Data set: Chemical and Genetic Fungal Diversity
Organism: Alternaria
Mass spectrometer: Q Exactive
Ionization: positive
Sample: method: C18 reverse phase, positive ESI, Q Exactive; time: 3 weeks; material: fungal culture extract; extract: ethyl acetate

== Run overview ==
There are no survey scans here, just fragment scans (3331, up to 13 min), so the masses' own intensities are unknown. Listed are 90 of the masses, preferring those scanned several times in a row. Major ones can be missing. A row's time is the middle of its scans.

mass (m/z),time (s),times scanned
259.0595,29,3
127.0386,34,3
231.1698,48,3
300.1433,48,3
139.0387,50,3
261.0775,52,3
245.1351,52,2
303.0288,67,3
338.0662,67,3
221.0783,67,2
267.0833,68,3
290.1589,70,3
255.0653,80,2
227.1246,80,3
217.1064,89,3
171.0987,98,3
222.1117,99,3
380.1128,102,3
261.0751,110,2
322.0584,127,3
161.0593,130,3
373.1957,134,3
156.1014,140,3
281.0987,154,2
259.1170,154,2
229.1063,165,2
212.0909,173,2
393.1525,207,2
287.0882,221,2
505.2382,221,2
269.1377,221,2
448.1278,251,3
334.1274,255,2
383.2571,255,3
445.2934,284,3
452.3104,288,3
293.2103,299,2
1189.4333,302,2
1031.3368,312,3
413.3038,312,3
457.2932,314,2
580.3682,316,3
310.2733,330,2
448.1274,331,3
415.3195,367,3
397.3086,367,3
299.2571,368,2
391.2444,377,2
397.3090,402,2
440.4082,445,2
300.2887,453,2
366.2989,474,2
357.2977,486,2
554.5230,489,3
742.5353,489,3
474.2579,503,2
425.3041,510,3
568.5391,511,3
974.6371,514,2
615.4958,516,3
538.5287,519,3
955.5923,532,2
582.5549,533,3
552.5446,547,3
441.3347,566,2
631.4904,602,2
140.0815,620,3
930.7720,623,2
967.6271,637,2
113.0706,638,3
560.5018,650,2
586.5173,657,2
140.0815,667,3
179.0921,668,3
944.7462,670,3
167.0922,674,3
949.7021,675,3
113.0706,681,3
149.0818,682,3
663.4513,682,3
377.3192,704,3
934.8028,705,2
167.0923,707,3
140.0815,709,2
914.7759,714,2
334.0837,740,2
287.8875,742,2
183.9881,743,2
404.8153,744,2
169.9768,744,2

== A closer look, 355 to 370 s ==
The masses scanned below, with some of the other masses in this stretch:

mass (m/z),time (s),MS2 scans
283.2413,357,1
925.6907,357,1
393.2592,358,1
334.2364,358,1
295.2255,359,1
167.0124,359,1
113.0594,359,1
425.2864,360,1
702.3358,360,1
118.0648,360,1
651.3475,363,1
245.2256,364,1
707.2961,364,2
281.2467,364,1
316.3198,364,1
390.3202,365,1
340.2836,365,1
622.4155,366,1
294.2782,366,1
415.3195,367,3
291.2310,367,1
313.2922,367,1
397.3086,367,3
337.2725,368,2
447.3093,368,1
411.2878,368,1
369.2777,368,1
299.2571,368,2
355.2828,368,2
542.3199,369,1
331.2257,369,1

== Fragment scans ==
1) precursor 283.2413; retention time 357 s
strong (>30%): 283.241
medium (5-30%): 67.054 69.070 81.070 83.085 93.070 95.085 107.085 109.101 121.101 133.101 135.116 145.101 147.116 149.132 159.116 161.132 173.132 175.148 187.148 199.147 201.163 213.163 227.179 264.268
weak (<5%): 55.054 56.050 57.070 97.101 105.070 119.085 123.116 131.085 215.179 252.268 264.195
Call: Tentative composition C21H31+. Estimated probability 0.59.
Peaks: m/z 55.054 C4H7+; m/z 57.070 C4H9+; m/z 67.054 C5H7+; m/z 69.070 C5H9+; m/z 81.070 C6H9+; m/z 83.085 C6H11+; m/z 93.070 C7H9+ loss of C14H22; m/z 95.085 C7H11+ loss of C14H20; m/z 97.101 C7H13+ loss of C14H18; m/z 105.070 C8H9+ loss of C13H22; m/z 107.085 C8H11+ loss of C13H20; m/z 109.101 C8H13+ loss of C13H18; m/z 119.085 C9H11+ loss of C12H20; m/z 123.116 C9H15+ loss of C12H16; m/z 131.085 C10H11+ loss of C11H20; m/z 133.101 C10H13+ loss of C11H18; m/z 135.116 C10H15+ loss of C11H16; m/z 145.101 C11H13+ loss of C10H18; m/z 147.116 C11H15+ loss of C10H16; m/z 149.132 C11H17+ loss of C10H14; m/z 159.116 C12H15+ loss of C9H16; m/z 161.132 C12H17+ loss of C9H14; m/z 173.132 C13H17+ loss of C8H14; m/z 175.148 C13H19+ loss of C8H12; m/z 187.148 C14H19+ loss of C7H12; m/z 199.147 C15H19+ loss of C6H12; m/z 201.163 C15H21+ loss of C6H10; m/z 213.163 C16H21+ loss of C5H10; m/z 215.179 C16H23+ loss of C5H8; m/z 227.179 C17H23+ loss of C4H8; m/z 283.241 precursor

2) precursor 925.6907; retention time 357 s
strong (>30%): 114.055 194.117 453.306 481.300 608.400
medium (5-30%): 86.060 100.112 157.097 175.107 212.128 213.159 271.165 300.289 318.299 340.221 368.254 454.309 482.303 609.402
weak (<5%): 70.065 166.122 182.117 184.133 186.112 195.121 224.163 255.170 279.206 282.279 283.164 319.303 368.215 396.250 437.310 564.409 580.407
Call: Fragments with one fitting formula: 157.097 C7H13N2O2+, 114.055 C5H8NO2+, 100.112 C6H14N+, 86.060 C4H8NO+. Formula: undetermined. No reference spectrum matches.

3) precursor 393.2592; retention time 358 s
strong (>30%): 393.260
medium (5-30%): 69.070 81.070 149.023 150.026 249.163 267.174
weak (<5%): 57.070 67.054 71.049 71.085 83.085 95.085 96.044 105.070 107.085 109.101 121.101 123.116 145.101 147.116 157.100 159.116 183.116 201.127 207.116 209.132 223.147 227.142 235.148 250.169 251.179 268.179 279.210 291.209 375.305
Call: Tentative composition C21H38NaO5+. This scan alone may not settle the call.

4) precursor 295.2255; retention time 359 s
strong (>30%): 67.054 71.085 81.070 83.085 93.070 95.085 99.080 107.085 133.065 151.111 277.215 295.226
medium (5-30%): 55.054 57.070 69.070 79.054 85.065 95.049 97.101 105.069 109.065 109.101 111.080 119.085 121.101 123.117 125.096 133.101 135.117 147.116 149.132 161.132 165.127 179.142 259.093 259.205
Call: Composition C18H31O3+; not identified further. Estimated probability 1.00.
Peaks: m/z 55.054 C4H7+; m/z 57.070 C4H9+; m/z 67.054 C5H7+; m/z 69.070 C5H9+; m/z 71.085 C5H11+; m/z 79.054 C6H7+; m/z 81.070 C6H9+; m/z 83.085 C6H11+; m/z 85.065 C5H9O+; m/z 93.070 C7H9+; m/z 95.049 C6H7O+; m/z 95.085 C7H11+; m/z 97.101 C7H13+ loss of C11H18O3; m/z 99.080 C6H11O+ loss of C12H20O2; m/z 105.069 C8H9+ loss of C10H22O3; m/z 107.085 C8H11+ loss of C10H20O3; m/z 109.065 C7H9O+ loss of C11H22O2; m/z 109.101 C8H13+ loss of C10H18O3; m/z 111.080 C7H11O+ loss of C11H20O2; m/z 119.085 C9H11+ loss of C9H20O3; m/z 123.117 C9H15+ loss of C9H16O3; m/z 125.096 C8H13O+ loss of C10H18O2; m/z 133.065 C9H9O+; m/z 133.101 C10H13+ loss of C8H18O3; m/z 135.117 C10H15+ loss of C8H16O3; m/z 147.116 C11H15+ loss of C7H16O3; m/z 149.132 C11H17+ loss of C7H14O3; m/z 151.111 C10H15O+ loss of C8H16O2; m/z 161.132 C12H17+ loss of C6H14O3; m/z 165.127 C11H17O+ loss of C7H14O2; m/z 179.142 C12H19O+ loss of C6H12O2; m/z 259.205 C18H27O+ loss of 2 H2O; m/z 277.215 C18H29O2+ loss of H2O; m/z 295.226 precursor

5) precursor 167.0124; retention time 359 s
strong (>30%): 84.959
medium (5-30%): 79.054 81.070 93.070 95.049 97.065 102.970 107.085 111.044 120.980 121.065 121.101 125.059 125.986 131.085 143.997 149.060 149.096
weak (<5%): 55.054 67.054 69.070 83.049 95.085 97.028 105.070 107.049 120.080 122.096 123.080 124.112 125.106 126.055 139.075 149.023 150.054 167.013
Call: Tentative composition C11H3O2+. May be an in-source fragment.

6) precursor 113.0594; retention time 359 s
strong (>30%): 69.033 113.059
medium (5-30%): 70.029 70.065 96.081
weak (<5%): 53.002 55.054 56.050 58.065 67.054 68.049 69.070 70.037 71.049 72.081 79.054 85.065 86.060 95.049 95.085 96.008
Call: Fragments with one fitting formula: 79.054 C6H7+, 70.029 C3H4NO+, 69.033 C4H5O+. Formula: undetermined. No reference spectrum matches.

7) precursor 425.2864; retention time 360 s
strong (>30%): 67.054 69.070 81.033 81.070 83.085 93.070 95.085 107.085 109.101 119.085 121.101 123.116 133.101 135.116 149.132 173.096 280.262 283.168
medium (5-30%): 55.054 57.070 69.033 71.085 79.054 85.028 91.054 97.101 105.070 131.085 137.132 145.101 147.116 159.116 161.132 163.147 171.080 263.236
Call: Composition C24H41O6+; not identified further. Estimated probability 1.00.
Peaks: m/z 55.054 C4H7+; m/z 57.070 C4H9+; m/z 67.054 C5H7+; m/z 69.033 C4H5O+; m/z 69.070 C5H9+; m/z 71.085 C5H11+; m/z 79.054 C6H7+; m/z 81.033 C5H5O+; m/z 81.070 C6H9+; m/z 83.085 C6H11+; m/z 85.028 C4H5O2+; m/z 91.054 C7H7+; m/z 93.070 C7H9+; m/z 95.085 C7H11+; m/z 97.101 C7H13+; m/z 105.070 C8H9+; m/z 107.085 C8H11+; m/z 109.101 C8H13+; m/z 119.085 C9H11+; m/z 123.116 C9H15+; m/z 131.085 C10H11+; m/z 133.101 C10H13+; m/z 135.116 C10H15+; m/z 137.132 C10H17+; m/z 145.101 C11H13+; m/z 147.116 C11H15+; m/z 149.132 C11H17+; m/z 159.116 C12H15+; m/z 161.132 C12H17+; m/z 163.147 C12H19+; m/z 171.080 C12H11O+; m/z 173.096 C12H13O+; m/z 263.236 C18H31O+ loss of C6H10O5

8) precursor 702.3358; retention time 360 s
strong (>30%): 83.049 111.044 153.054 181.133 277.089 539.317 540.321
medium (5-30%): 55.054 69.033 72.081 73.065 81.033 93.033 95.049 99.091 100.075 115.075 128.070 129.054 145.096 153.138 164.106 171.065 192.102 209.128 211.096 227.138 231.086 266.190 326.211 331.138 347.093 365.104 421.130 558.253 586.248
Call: Fragments with one fitting formula: 164.106 C10H14NO+, 153.138 C9H17N2+, 153.054 C8H9O3+, 145.096 C6H13N2O2+, 129.054 C6H9O3+, 128.070 C6H10NO2+, 115.075 C6H11O2+, 111.044 C6H7O2+, 100.075 C5H10NO+, 99.091 C5H11N2+, 95.049 C6H7O+, 93.033 C6H5O+, 83.049 C5H7O+, 81.033 C5H5O+, 73.065 C4H9O+, 72.081 C4H10N+, 69.033 C4H5O+, 55.054 C4H7+. Tentative formulas, best first: C40H52N3O4S2+, score 0.25. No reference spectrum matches.

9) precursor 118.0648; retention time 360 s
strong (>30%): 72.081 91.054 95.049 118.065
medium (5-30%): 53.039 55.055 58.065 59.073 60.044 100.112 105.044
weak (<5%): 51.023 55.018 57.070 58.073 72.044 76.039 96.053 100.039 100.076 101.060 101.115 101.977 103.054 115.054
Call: Tentative composition C8H8N+.

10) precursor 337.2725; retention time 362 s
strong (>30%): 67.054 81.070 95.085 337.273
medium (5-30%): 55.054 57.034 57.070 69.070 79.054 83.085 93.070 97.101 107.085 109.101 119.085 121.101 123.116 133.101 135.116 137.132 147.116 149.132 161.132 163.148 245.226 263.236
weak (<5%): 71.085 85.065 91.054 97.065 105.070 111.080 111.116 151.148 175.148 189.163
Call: Composition C21H37O3+; not identified further. Estimated probability 1.00.
Peaks: m/z 55.054 C4H7+; m/z 57.034 C3H5O+; m/z 57.070 C4H9+; m/z 67.054 C5H7+; m/z 69.070 C5H9+; m/z 71.085 C5H11+; m/z 79.054 C6H7+; m/z 81.070 C6H9+; m/z 83.085 C6H11+; m/z 85.065 C5H9O+; m/z 91.054 C7H7+; m/z 93.070 C7H9+; m/z 95.085 C7H11+; m/z 97.065 C6H9O+; m/z 97.101 C7H13+; m/z 105.070 C8H9+; m/z 107.085 C8H11+; m/z 109.101 C8H13+; m/z 111.080 C7H11O+; m/z 111.116 C8H15+; m/z 119.085 C9H11+; m/z 123.116 C9H15+; m/z 133.101 C10H13+; m/z 135.116 C10H15+; m/z 137.132 C10H17+; m/z 147.116 C11H15+ loss of C10H22O3; m/z 149.132 C11H17+ loss of C10H20O3; m/z 151.148 C11H19+ loss of C10H18O3; m/z 161.132 C12H17+ loss of C9H20O3; m/z 163.148 C12H19+ loss of C9H18O3; m/z 175.148 C13H19+ loss of C8H18O3; m/z 245.226 C18H29+ loss of C3H8O3; m/z 263.236 C18H31O+ loss of C3H6O2; m/z 337.273 precursor

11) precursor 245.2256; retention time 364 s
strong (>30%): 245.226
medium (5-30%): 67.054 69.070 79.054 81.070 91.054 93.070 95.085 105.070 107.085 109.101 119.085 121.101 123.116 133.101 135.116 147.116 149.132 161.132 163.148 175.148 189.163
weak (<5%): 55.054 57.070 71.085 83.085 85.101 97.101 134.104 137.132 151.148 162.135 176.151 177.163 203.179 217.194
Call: Composition C18H29+; not identified further. Estimated probability 1.00.
Peaks: m/z 55.054 C4H7+ loss of C14H22; m/z 57.070 C4H9+ loss of C14H20; m/z 67.054 C5H7+ loss of C13H22; m/z 69.070 C5H9+ loss of C13H20; m/z 71.085 C5H11+ loss of C13H18; m/z 79.054 C6H7+ loss of C12H22; m/z 81.070 C6H9+ loss of C12H20; m/z 83.085 C6H11+ loss of C12H18; m/z 85.101 C6H13+ loss of C12H16; m/z 91.054 C7H7+ loss of C11H22; m/z 93.070 C7H9+ loss of C11H20; m/z 95.085 C7H11+ loss of C11H18; m/z 97.101 C7H13+ loss of C11H16; m/z 105.070 C8H9+ loss of C10H20; m/z 107.085 C8H11+ loss of C10H18; m/z 109.101 C8H13+ loss of C10H16; m/z 119.085 C9H11+ loss of C9H18; m/z 123.116 C9H15+ loss of C9H14; m/z 133.101 C10H13+ loss of C8H16; m/z 135.116 C10H15+ loss of C8H14; m/z 137.132 C10H17+ loss of C8H12; m/z 147.116 C11H15+ loss of C7H14; m/z 149.132 C11H17+ loss of C7H12; m/z 151.148 C11H19+ loss of C7H10; m/z 161.132 C12H17+ loss of C6H12; m/z 163.148 C12H19+ loss of C6H10; m/z 175.148 C13H19+ loss of C5H10; m/z 177.163 C13H21+ loss of C5H8; m/z 189.163 C14H21+ loss of C4H8; m/z 203.179 C15H23+ loss of C3H6; m/z 217.194 C16H25+ loss of C2H4; m/z 245.226 precursor

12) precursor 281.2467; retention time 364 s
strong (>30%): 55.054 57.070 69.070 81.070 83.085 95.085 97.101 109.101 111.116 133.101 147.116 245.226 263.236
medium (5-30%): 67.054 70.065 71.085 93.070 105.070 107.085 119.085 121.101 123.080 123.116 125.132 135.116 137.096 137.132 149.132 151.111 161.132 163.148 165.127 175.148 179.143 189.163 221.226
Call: FA 18:2, C18H32O2, [M+H]+ (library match).
Peaks: m/z 57.070 C4H9+; m/z 67.054 C5H7+; m/z 69.070 C5H9+; m/z 71.085 C5H11+; m/z 81.070 C6H9+; m/z 83.085 C6H11+ loss of C12H22O2; m/z 93.070 C7H9+ loss of C11H24O2; m/z 95.085 C7H11+ loss of C11H22O2; m/z 97.101 C7H13+ loss of C11H20O2; m/z 105.070 C8H9+; m/z 107.085 C8H11+ loss of C10H22O2; m/z 109.101 C8H13+ loss of C10H20O2; m/z 111.116 C8H15+ loss of C10H18O2; m/z 119.085 C9H11+; m/z 123.080 C8H11O+ loss of C10H22O; m/z 123.116 C9H15+ loss of C9H18O2; m/z 125.132 C9H17+ loss of C9H16O2; m/z 133.101 C10H13+; m/z 135.116 C10H15+ loss of C8H18O2; m/z 137.096 C9H13O+ loss of C9H20O; m/z 137.132 C10H17+ loss of C8H16O2; m/z 147.116 C11H15+; m/z 149.132 C11H17+ loss of C7H16O2; m/z 151.111 C10H15O+ loss of C8H18O; m/z 163.148 C12H19+ loss of C6H14O2; m/z 165.127 C11H17O+ loss of C7H16O; m/z 179.143 C12H19O+ loss of C6H14O; m/z 221.226 C16H29+ loss of C2H4O2; m/z 245.226 C18H29+ loss of 2 H2O; m/z 263.236 C18H31O+ loss of H2O

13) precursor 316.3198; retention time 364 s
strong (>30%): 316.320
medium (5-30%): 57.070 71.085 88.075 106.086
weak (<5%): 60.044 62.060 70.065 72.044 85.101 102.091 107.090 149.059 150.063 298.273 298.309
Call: Composition C19H42NO2+; not identified further. Estimated probability 1.00.
Peaks: m/z 57.070 C4H9+; m/z 71.085 C5H11+; m/z 85.101 C6H13+; m/z 316.320 precursor

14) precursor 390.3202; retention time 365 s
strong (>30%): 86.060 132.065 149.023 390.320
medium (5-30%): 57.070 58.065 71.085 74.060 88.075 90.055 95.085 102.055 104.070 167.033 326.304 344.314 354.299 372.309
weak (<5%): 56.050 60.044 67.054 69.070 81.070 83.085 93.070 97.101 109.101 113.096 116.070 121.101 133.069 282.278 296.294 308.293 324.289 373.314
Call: Likely formula C21H43NO5 ([M+H]+, ion C21H44NO5+). Estimated probability 0.99.
Peaks: m/z 57.070 C4H9+; m/z 58.065 C3H8N+; m/z 71.085 C5H11+; m/z 74.060 C3H8NO+; m/z 81.070 C6H9+; m/z 86.060 C4H8NO+; m/z 88.075 C4H10NO+; m/z 90.055 C3H8NO2+; m/z 95.085 C7H11+; m/z 102.055 C4H8NO2+; m/z 104.070 C4H10NO2+; m/z 109.101 C8H13+; m/z 132.065 C5H10NO3+; m/z 282.278 C18H36NO+ loss of C3H8O4; m/z 296.294 C19H38NO+ loss of C2H6O4; m/z 308.293 C20H38NO+; m/z 324.289 C20H38NO2+; m/z 326.304 C20H40NO2+ loss of CH2O2 + H2O; m/z 344.314 C20H42NO3+ loss of CH2O2; m/z 354.299 C21H40NO3+ loss of 2 H2O; m/z 372.309 C21H42NO4+ loss of H2O; m/z 390.320 precursor

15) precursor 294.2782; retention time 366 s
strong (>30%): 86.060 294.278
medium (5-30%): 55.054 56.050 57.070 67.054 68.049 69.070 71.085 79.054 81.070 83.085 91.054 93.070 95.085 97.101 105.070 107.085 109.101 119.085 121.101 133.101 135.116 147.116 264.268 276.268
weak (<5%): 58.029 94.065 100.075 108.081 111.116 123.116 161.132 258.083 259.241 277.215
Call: Composition C19H36NO+; not identified further. Estimated probability 0.99.
Peaks: m/z 55.054 C4H7+; m/z 56.050 C3H6N+; m/z 57.070 C4H9+; m/z 67.054 C5H7+; m/z 68.049 C4H6N+; m/z 69.070 C5H9+; m/z 71.085 C5H11+; m/z 79.054 C6H7+; m/z 81.070 C6H9+; m/z 83.085 C6H11+; m/z 86.060 C4H8NO+; m/z 91.054 C7H7+; m/z 93.070 C7H9+; m/z 94.065 C6H8N+; m/z 95.085 C7H11+ loss of C12H25NO; m/z 97.101 C7H13+ loss of C12H23NO; m/z 100.075 C5H10NO+ loss of C14H26; m/z 105.070 C8H9+; m/z 107.085 C8H11+ loss of C11H25NO; m/z 109.101 C8H13+ loss of C11H23NO; m/z 111.116 C8H15+ loss of C11H21NO; m/z 119.085 C9H11+; m/z 123.116 C9H15+ loss of C10H21NO; m/z 133.101 C10H13+; m/z 135.116 C10H15+ loss of C9H21NO; m/z 147.116 C11H15+; m/z 161.132 C12H17+; m/z 259.241 C19H31+ loss of H2O + NH3; m/z 264.268 C18H34N+ loss of CH2O; m/z 276.268 C19H34N+ loss of H2O; m/z 294.278 precursor

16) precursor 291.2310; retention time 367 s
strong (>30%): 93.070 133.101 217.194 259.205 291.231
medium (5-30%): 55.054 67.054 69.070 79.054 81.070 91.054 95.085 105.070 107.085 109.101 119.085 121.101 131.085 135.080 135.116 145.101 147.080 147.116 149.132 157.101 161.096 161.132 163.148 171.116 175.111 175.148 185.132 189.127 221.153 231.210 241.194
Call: Composition C19H31O2+; not identified further. Estimated probability 1.00.
Peaks: m/z 55.054 C4H7+; m/z 67.054 C5H7+; m/z 69.070 C5H9+; m/z 79.054 C6H7+; m/z 81.070 C6H9+; m/z 91.054 C7H7+; m/z 93.070 C7H9+ loss of C12H22O2; m/z 95.085 C7H11+ loss of C12H20O2; m/z 105.070 C8H9+ loss of C11H22O2; m/z 107.085 C8H11+ loss of C11H20O2; m/z 109.101 C8H13+ loss of C11H18O2; m/z 119.085 C9H11+ loss of C10H20O2; m/z 131.085 C10H11+ loss of C9H20O2; m/z 133.101 C10H13+ loss of C9H18O2; m/z 135.080 C9H11O+ loss of C10H20O; m/z 135.116 C10H15+ loss of C9H16O2; m/z 145.101 C11H13+ loss of C8H18O2; m/z 147.080 C10H11O+ loss of C9H20O; m/z 147.116 C11H15+ loss of C8H16O2; m/z 149.132 C11H17+ loss of C8H14O2; m/z 157.101 C12H13+; m/z 161.096 C11H13O+ loss of C8H18O; m/z 161.132 C12H17+ loss of C7H14O2; m/z 163.148 C12H19+ loss of C7H12O2; m/z 175.111 C12H15O+ loss of C7H16O; m/z 175.148 C13H19+ loss of C6H12O2; m/z 189.127 C13H17O+ loss of C6H14O; m/z 217.194 C16H25+ loss of C3H6O2; m/z 221.153 C14H21O2+ loss of C5H10; m/z 231.210 C17H27+ loss of C2H4O2; m/z 241.194 C18H25+; m/z 259.205 C18H27O+ loss of CH4O; m/z 291.231 precursor

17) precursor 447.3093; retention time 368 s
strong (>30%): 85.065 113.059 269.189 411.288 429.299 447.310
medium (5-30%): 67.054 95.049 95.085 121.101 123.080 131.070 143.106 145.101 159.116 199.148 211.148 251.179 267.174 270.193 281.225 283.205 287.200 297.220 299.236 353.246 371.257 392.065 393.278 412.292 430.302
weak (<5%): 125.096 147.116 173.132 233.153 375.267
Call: Composition C27H43O5+; not identified further. Estimated probability 1.00. Likely class: Steroids and steroid derivatives.
Peaks: m/z 67.054 C5H7+; m/z 85.065 C5H9O+; m/z 95.049 C6H7O+; m/z 95.085 C7H11+; m/z 113.059 C6H9O2+; m/z 123.080 C8H11O+; m/z 125.096 C8H13O+; m/z 131.070 C6H11O3+; m/z 143.106 C8H15O2+; m/z 145.101 C11H13+; m/z 147.116 C11H15+; m/z 159.116 C12H15+; m/z 173.132 C13H17+; m/z 199.148 C15H19+; m/z 211.148 C16H19+; m/z 233.153 C15H21O2+; m/z 269.189 C19H25O+ loss of C8H18O4; m/z 281.225 C21H29+ loss of C6H14O5; m/z 283.205 C20H27O+ loss of C7H16O4; m/z 287.200 C19H27O2+ loss of C8H16O3; m/z 297.220 C21H29O+ loss of C6H14O4; m/z 299.236 C21H31O+ loss of C6H12O4; m/z 353.246 C24H33O2+; m/z 371.257 C24H35O3+ loss of C3H8O2; m/z 375.267 C27H35O+; m/z 393.278 C27H37O2+ loss of 3 H2O; m/z 411.288 C27H39O3+ loss of 2 H2O; m/z 429.299 C27H41O4+ loss of H2O; m/z 447.310 precursor

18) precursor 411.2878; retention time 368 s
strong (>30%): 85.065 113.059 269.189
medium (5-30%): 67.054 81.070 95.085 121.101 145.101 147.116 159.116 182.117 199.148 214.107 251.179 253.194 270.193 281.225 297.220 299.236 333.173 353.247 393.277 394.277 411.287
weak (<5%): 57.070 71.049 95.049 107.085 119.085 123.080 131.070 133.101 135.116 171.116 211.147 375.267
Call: Composition C27H39O3+; not identified further. Estimated probability 1.00. Likely class: Steroids and steroid derivatives.
Peaks: m/z 57.070 C4H9+; m/z 67.054 C5H7+; m/z 71.049 C4H7O+; m/z 81.070 C6H9+; m/z 85.065 C5H9O+; m/z 95.049 C6H7O+; m/z 95.085 C7H11+; m/z 107.085 C8H11+; m/z 113.059 C6H9O2+; m/z 119.085 C9H11+; m/z 123.080 C8H11O+; m/z 131.070 C6H11O3+; m/z 133.101 C10H13+; m/z 135.116 C10H15+; m/z 145.101 C11H13+; m/z 147.116 C11H15+; m/z 159.116 C12H15+; m/z 171.116 C13H15+; m/z 199.148 C15H19+; m/z 211.147 C16H19+; m/z 251.179 C19H23+ loss of C8H16O3; m/z 253.194 C19H25+ loss of C8H14O3; m/z 269.189 C19H25O+ loss of C8H14O2; m/z 281.225 C21H29+ loss of C6H10O3; m/z 297.220 C21H29O+ loss of C6H10O2; m/z 299.236 C21H31O+ loss of C6H8O2; m/z 353.247 C24H33O2+ loss of C3H6O; m/z 375.267 C27H35O+ loss of 2 H2O; m/z 393.277 C27H37O2+ loss of H2O; m/z 411.287 precursor

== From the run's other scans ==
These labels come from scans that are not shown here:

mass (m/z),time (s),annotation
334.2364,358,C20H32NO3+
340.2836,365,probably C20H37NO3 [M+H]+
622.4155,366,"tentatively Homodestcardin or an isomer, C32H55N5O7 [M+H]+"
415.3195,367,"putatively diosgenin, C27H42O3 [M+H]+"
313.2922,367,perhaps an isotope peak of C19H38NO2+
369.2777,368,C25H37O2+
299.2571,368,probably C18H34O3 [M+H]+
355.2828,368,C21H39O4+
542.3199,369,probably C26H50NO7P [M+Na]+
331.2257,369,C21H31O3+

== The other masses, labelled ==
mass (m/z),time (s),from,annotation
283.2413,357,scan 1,tentatively C21H31+
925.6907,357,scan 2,unknown
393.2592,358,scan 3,tentatively C21H38NaO5+
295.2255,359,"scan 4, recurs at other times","C18H31O3+ (perhaps background, or a peak's tail)"
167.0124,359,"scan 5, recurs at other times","tentatively C11H3O2+ (perhaps background, or a peak's tail)"
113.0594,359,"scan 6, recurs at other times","unknown (perhaps background, or a peak's tail)"
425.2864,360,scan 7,C24H41O6+
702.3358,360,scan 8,unknown
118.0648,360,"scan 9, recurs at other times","tentatively C8H8N+ (perhaps background, or a peak's tail)"
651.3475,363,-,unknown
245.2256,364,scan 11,C18H29+
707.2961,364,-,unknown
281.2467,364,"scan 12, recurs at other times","putatively FA 18:2, C18H32O2 [M+H]+ (perhaps background, or a peak's tail)"
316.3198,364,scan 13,C19H42NO2+
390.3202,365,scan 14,probably C21H43NO5 [M+H]+
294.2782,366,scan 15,C19H36NO+
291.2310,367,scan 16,C19H31O2+
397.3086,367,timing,probably [M+H-H2O]+ of the molecule that gives 415.3195 (putatively diosgenin)
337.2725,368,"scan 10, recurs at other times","C21H37O3+ (perhaps background, or a peak's tail)"
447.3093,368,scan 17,C27H43O5+
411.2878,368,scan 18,C27H39O3+

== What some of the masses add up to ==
- At 367 s, 2 masses probably come from one molecule, putatively diosgenin (C27H42O3): 415.3195 [M+H]+ and 397.3086 [M+H-H2O]+.